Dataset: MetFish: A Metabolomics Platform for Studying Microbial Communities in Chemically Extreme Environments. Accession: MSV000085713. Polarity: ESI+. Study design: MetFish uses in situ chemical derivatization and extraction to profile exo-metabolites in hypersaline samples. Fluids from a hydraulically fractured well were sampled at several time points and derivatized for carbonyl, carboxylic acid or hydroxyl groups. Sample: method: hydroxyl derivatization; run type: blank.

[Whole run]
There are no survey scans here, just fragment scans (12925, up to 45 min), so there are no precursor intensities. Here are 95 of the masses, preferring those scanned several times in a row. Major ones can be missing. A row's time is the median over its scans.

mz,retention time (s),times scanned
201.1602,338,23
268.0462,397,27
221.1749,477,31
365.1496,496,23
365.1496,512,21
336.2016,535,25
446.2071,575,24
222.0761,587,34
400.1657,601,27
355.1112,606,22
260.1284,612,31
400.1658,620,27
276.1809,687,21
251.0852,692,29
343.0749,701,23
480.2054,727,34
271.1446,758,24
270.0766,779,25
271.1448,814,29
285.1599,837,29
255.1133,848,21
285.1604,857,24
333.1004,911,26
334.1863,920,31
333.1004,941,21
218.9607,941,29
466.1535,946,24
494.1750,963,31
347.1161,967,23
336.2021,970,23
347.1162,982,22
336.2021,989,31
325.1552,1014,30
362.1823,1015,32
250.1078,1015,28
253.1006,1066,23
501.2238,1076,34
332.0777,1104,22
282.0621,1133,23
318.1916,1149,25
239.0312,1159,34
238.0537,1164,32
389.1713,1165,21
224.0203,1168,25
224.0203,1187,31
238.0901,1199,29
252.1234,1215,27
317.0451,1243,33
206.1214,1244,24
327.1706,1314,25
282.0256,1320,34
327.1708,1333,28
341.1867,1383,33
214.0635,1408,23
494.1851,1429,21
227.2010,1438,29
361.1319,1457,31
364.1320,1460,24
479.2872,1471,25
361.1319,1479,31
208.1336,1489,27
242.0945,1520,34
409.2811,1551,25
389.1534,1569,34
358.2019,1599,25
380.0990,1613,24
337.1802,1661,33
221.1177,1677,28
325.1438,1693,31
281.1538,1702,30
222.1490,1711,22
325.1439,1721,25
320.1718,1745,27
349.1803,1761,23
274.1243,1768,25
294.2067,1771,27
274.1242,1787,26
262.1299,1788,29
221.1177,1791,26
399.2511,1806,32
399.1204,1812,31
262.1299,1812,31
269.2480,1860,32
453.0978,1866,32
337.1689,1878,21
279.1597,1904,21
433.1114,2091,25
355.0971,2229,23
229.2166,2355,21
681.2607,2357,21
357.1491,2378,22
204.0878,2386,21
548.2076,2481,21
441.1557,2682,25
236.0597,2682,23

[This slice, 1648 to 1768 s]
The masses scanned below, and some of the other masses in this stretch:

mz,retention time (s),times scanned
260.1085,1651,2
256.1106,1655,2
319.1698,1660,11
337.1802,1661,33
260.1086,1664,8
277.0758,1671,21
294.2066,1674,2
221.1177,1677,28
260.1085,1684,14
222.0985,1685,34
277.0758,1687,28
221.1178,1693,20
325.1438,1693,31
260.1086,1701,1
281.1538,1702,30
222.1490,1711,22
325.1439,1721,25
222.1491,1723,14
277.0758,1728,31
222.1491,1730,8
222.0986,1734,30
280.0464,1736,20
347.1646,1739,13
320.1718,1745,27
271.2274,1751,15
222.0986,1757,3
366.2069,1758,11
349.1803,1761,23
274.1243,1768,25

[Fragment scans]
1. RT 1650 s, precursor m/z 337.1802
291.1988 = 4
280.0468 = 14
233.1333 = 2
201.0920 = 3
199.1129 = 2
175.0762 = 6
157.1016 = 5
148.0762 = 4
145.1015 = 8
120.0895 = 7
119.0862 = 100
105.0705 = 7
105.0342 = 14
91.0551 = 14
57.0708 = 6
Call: Likely formula C22H24O3 ([M+H]+, ion C22H25O3+).
Fragment ions: 57.0708 = C4H9+; 91.0551 = C7H7+; 105.0342 = C7H5O+; 105.0705 = C8H9+; 119.0862 = C9H11+; 145.1015 = C11H13+; 157.1016 = C12H13+; 175.0762 = C11H11O2+

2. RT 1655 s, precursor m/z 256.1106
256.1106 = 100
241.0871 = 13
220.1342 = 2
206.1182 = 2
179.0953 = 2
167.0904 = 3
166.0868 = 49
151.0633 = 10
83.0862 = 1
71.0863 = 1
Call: Tentative composition C13H19ClNO2+.
Fragment ions: 151.0633 = C8H9NO2+•; 166.0868 = C9H12NO2+ (C4H7Cl lost); 241.0871 = C12H16ClNO2+•; 256.1106 = C13H19ClNO2+ precursor
Chance of each structure for C13H18ClNO2 [M+H]+: CN(C)c1ccc(C(=O)OCCCCCl)cc1 (in silico) 0.14; something else 0.86

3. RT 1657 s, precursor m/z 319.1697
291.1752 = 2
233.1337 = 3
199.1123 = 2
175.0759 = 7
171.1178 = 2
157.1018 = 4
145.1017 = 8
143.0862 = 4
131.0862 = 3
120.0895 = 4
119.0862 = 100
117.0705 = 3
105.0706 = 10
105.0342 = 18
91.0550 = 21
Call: Comes out with scan 1, and together they fit one molecule, C22H24O3, as [M+H]+ there and [M+H-H2O]+ here. So this ion is probably C22H23O2+.
Fragment ions: 91.0550 = C7H7+; 105.0342 = C7H5O+; 105.0706 = C8H9+; 119.0862 = C9H11+; 143.0862 = C11H11+; 145.1017 = C11H13+; 175.0759 = C11H11O2+

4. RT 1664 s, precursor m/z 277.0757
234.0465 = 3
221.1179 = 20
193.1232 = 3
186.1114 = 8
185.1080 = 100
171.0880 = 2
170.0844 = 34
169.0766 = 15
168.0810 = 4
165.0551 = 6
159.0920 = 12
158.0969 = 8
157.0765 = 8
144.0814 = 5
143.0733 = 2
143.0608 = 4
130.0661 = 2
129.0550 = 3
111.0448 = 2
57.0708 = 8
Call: Tentative formulas, best first: C12H13N4O2S+ 0.70. The first would be C12H12N4O2S as [M+H]+. Under C12H13N4O2S+: fragments: 185.1080 C12H13N2+, 169.0766 C11H9N2+, 159.0920 C10H11N2+, 158.0969 C11H12N+, 157.0765 C10H9N2+, 144.0814 C10H10N+, 57.0708 C4H9+.

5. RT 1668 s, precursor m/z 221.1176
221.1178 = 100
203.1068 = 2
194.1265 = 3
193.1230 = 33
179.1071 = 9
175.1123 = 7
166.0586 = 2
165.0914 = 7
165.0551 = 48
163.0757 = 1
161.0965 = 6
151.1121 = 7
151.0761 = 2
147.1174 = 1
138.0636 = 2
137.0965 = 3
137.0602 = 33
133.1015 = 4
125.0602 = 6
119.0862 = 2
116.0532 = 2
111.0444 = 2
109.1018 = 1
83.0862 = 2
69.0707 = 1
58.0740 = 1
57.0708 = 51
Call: Composition C13H17O3+; not identified further.
Fragment ions: 57.0708 = C4H9+; 125.0602 = C7H9O2+ (C6H8O lost); 133.1015 = C10H13+ (C3H4O3 lost); 137.0602 = C8H9O2+ (C5H8O lost); 137.0965 = C9H13O+ (C4H4O2 lost); 151.0761 = C9H11O2+ (C4H6O lost); 151.1121 = C10H15O+ (C3H2O2 lost); 161.0965 = C11H13O+ (C2H4O2 lost); 165.0551 = C9H9O3+ (C4H8 lost); 165.0914 = C10H13O2+ (C3H4O lost); 175.1123 = C12H15O+ (CH2O2 lost); 179.1071 = C11H15O2+ (C2H2O lost); 193.1230 = C12H17O2+ (CO lost); 221.1178 = C13H17O3+ precursor

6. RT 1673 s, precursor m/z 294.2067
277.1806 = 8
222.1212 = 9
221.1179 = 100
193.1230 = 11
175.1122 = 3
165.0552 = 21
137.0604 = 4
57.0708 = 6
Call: Composition C17H28NO3+; not identified further.
Fragment ions: 57.0708 = C4H9+; 165.0552 = C9H9O3+; 193.1230 = C12H17O2+; 221.1179 = C13H17O3+ (C4H11N lost); 277.1806 = C17H25O3+ (NH3 lost)

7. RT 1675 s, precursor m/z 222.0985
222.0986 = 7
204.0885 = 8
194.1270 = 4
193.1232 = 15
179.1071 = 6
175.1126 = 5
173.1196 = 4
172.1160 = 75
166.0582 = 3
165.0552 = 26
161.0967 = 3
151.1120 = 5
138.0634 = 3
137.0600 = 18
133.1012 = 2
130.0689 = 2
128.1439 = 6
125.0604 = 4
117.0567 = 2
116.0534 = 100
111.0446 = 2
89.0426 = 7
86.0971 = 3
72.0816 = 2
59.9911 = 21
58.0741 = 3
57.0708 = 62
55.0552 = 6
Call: [M+H]+ of C9H19NOS2; a weak lead is hydroxy N,N-dibutylcarbamodithioate, CCCCN(CCCC)C(=S)SO or something close to it. Likely class: Organonitrogen compounds.
Fragment ions: 55.0552 = C4H7+; 57.0708 = C4H9+; 59.9911 = CH2NS+; 89.0426 = C4H9S+; 116.0534 = C5H10NS+; 128.1439 = C8H18N+ (CH2OS2 lost); 172.1160 = C9H18NS+ (H2OS lost); 204.0885 = C9H18NS2+ (H2O lost); 222.0986 = C9H20NOS2+ precursor
Chance of each structure for C9H19NOS2 [M+H]+: hydroxy N,N-dibutylcarbamodithioate, CCCCN(CCCC)C(=S)SO 0.37; something else 0.63

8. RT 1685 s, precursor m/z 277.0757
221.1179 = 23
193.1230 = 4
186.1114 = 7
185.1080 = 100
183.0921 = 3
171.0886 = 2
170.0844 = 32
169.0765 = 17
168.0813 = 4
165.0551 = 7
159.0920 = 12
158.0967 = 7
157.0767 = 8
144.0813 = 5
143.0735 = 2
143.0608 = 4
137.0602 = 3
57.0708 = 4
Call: Tentative formulas, best first: C12H13N4O2S+ 0.79. The first would be C12H12N4O2S as [M+H]+. Under C12H13N4O2S+: fragment formulas: 185.1080 C12H13N2+, 169.0765 C11H9N2+, 159.0920 C10H11N2+, 158.0967 C11H12N+, 157.0767 C10H9N2+, 144.0813 C10H10N+.

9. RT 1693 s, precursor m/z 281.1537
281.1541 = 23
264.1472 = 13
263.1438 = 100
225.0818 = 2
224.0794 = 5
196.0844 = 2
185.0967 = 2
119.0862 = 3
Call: Likely formula C19H20O2 ([M+H]+, ion C19H21O2+).
Fragment ions: 263.1438 = C19H19O+ (H2O lost); 281.1541 = C19H21O2+ precursor

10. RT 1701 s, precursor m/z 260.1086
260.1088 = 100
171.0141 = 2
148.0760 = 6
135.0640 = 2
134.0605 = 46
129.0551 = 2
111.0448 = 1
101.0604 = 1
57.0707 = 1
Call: Tentative formulas, best first: C15H15FNO2+ 0.38.

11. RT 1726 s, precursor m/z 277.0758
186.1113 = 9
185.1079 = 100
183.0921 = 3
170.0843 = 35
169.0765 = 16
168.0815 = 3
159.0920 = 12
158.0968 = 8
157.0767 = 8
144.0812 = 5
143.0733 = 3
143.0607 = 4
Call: Likely calcium adduct ion: CaC14H13N4+.

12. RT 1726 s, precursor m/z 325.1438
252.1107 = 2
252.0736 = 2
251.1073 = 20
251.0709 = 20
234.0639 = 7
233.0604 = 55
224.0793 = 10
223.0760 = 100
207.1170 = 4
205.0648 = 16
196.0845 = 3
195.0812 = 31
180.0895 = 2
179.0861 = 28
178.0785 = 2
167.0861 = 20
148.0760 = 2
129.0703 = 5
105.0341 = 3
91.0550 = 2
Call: Composition C20H21O4+; not identified further.
Fragment ions: 129.0703 = C10H9+; 167.0861 = C13H11+; 179.0861 = C14H11+; 195.0812 = C14H11O+; 223.0760 = C15H11O2+; 251.0709 = C16H11O3+ (C4H10O lost); 251.1073 = C17H15O2+ (C3H6O2 lost)

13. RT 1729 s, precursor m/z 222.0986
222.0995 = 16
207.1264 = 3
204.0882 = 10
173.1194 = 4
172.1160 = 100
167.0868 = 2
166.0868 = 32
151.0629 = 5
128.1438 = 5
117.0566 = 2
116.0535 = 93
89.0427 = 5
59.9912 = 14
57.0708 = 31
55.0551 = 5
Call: [M+H]+ of C9H19NOS2; a weak lead is hydroxy N,N-dibutylcarbamodithioate, CCCCN(CCCC)C(=S)SO or something close to it. Likely class: Organonitrogen compounds.
Fragment ions: 55.0551 = C4H7+; 57.0708 = C4H9+; 59.9912 = CH2NS+; 89.0427 = C4H9S+; 116.0535 = C5H10NS+; 128.1438 = C8H18N+ (CH2OS2 lost); 151.0629 = C6H15S2+ (C3H5NO lost); 172.1160 = C9H18NS+ (H2OS lost); 204.0882 = C9H18NS2+ (H2O lost); 222.0995 = C9H20NOS2+ precursor
Chance of each structure for C9H19NOS2 [M+H]+: hydroxy N,N-dibutylcarbamodithioate, CCCCN(CCCC)C(=S)SO 0.37; something else 0.63

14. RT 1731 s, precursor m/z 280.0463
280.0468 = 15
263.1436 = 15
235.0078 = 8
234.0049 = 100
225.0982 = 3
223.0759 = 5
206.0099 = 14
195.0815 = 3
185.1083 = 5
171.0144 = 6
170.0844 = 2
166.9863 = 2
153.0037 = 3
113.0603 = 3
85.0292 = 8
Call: Likely formula C13H13NO2S2 ([M+H]+, ion C13H14NO2S2+). Likely class: Benzothiazoles.
Fragment ions: 85.0292 = C4H5O2+; 206.0099 = C10H8NS2+ (C3H6O2 lost); 234.0049 = C11H8NOS2+ (C2H6O lost); 280.0468 = C13H14NO2S2+ precursor
Chance of each structure for C13H13NO2S2 [M+H]+: ethyl 2-(1,3-benzothiazol-2-ylsulfanylmethyl)prop-2-enoate, C=C(CSc1nc2ccccc2s1)C(=O)OCC 0.20; ethyl (E)-4-(1,3-benzothiazol-2-ylsulfanyl)but-2-enoate, CCOC(=O)C=CCSc1nc2ccccc2s1 0.08; something else 0.72

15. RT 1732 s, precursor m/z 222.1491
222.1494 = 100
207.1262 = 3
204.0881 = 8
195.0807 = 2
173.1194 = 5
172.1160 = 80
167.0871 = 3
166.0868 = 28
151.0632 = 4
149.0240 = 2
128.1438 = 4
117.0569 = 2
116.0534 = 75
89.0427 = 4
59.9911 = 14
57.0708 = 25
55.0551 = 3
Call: Composition C13H20NO2+; not identified further. A better scan would help confirm this. Much of the strong signal is not assigned to this ion.

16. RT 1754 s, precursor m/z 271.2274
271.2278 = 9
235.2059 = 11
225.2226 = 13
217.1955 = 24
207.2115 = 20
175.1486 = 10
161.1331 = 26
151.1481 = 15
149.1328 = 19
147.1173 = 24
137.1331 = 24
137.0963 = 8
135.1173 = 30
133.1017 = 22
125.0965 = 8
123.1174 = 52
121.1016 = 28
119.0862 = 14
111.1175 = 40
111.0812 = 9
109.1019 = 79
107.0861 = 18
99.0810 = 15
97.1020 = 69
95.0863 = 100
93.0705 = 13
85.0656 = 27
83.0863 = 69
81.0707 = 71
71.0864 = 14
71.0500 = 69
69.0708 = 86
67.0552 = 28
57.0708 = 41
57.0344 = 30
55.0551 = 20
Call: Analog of FA 18:2;O; mass difference -26.0157, -C2H2. Formula C16H30O3, [M+H]+. Reads as C2H2 fewer. The formula is firmer than the structure.
Fragment ions: 55.0551 = C4H7+; 57.0344 = C3H5O+; 57.0708 = C4H9+; 67.0552 = C5H7+; 69.0708 = C5H9+; 71.0500 = C4H7O+; 71.0864 = C5H11+; 81.0707 = C6H9+; 83.0863 = C6H11+; 85.0656 = C5H9O+; 93.0705 = C7H9+; 95.0863 = C7H11+; 97.1020 = C7H13+; 99.0810 = C6H11O+; 107.0861 = C8H11+; 109.1019 = C8H13+; 111.0812 = C7H11O+; 111.1175 = C8H15+; 119.0862 = C9H11+; 121.1016 = C9H13+; 123.1174 = C9H15+; 125.0965 = C8H13O+; 133.1017 = C10H13+; 135.1173 = C10H15+; 137.1331 = C10H17+; 147.1173 = C11H15+; 149.1328 = C11H17+; 217.1955 = C16H25+ (3 H2O lost); 271.2278 = C16H31O3+ precursor

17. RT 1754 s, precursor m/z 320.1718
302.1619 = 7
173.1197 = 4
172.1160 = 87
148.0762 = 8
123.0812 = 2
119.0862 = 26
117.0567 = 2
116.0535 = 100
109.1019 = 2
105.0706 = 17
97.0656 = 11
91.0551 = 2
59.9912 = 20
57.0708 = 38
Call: Likely formula C15H29NO2S2 ([M+H]+, ion C15H30NO2S2+).
Fragment ions: 57.0708 = C4H9+; 59.9912 = CH2NS+; 97.0656 = C6H9O+; 105.0706 = C8H9+; 116.0535 = C5H10NS+; 119.0862 = C9H11+; 148.0762 = C9H10NO+; 172.1160 = C9H18NS+; 302.1619 = C15H28NOS2+ (H2O lost)

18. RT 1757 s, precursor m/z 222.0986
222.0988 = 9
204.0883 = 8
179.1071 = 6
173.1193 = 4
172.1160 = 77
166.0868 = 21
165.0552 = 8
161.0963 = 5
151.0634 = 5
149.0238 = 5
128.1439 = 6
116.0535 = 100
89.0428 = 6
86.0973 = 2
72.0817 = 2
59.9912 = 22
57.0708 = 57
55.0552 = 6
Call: [M+H]+ of C9H19NOS2; a weak lead is hydroxy N,N-dibutylcarbamodithioate, CCCCN(CCCC)C(=S)SO or something close to it. Likely class: Organonitrogen compounds.
Fragment ions: 55.0552 = C4H7+; 57.0708 = C4H9+; 59.9912 = CH2NS+; 89.0428 = C4H9S+; 116.0535 = C5H10NS+; 128.1439 = C8H18N+ (CH2OS2 lost); 172.1160 = C9H18NS+ (H2OS lost); 204.0883 = C9H18NS2+ (H2O lost); 222.0988 = C9H20NOS2+ precursor
Chance of each structure for C9H19NOS2 [M+H]+: hydroxy N,N-dibutylcarbamodithioate, CCCCN(CCCC)C(=S)SO 0.37; something else 0.63

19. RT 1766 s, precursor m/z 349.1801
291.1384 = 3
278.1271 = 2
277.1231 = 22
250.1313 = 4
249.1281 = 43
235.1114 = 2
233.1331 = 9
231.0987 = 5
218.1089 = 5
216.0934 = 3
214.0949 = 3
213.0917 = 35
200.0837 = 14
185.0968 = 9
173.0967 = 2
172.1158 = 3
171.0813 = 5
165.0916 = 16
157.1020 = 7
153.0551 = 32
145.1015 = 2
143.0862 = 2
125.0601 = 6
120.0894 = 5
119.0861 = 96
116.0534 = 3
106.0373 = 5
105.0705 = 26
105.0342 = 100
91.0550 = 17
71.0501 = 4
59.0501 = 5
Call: Level 4: C23H25O3+.
Fragment ions: 59.0501 = C3H7O+; 71.0501 = C4H7O+; 91.0550 = C7H7+; 105.0342 = C7H5O+; 105.0705 = C8H9+; 119.0861 = C9H11+; 125.0601 = C7H9O2+; 153.0551 = C8H9O3+; 157.1020 = C12H13+; 165.0916 = C10H13O2+; 171.0813 = C12H11O+; 185.0968 = C13H13O+; 200.0837 = C13H12O2+•; 213.0917 = C14H13O2+; 233.1331 = C18H17+; 249.1281 = C18H17O+; 277.1231 = C19H17O2+ (C4H8O lost)

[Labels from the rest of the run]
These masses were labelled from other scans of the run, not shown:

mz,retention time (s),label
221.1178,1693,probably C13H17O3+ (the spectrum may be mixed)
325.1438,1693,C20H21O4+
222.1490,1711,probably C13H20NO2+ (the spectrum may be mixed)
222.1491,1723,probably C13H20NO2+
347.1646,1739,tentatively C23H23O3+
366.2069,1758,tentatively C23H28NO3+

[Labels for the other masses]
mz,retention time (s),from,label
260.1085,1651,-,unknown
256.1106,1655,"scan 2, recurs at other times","tentatively C13H19ClNO2+ (perhaps background, or a peak's tail)"
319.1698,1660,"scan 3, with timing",probably [M+H-H2O]+ of the molecule that gives 337.1802 (C22H24O3)
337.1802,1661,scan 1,probably C22H24O3 [M+H]+
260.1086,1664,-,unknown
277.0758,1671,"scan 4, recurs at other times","unknown (perhaps background, or a peak's tail)"
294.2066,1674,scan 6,C17H28NO3+
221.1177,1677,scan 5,C13H17O3+
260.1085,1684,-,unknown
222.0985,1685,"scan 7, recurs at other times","tentatively hydroxy N,N-dibutylcarbamodithioate or an isomer, C9H19NOS2 [M+H]+, usually a lab contaminant (perhaps background, or a peak's tail)"
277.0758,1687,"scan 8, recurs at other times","unknown (perhaps background, or a peak's tail)"
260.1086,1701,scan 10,unknown
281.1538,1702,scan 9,probably C19H20O2 [M+H]+
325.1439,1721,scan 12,C20H21O4+
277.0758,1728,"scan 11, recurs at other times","probably a calcium adduct ion (perhaps background, or a peak's tail)"
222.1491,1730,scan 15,probably C13H20NO2+ (the spectrum may be mixed)
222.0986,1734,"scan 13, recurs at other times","tentatively hydroxy N,N-dibutylcarbamodithioate or an isomer, C9H19NOS2 [M+H]+, usually a lab contaminant (perhaps background, or a peak's tail)"
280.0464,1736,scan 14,probably C13H13NO2S2 [M+H]+
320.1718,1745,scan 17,probably C15H29NO2S2 [M+H]+
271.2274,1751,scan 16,probably C16H30O3 [M+H]+
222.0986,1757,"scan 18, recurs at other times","tentatively hydroxy N,N-dibutylcarbamodithioate or an isomer, C9H19NOS2 [M+H]+, usually a lab contaminant (perhaps background, or a peak's tail)"
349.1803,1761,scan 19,C23H25O3+
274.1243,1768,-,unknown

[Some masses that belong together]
- At 1661 s, 2 masses probably come from one molecule, C22H24O3: 337.1802 [M+H]+ and 319.1698 [M+H-H2O]+.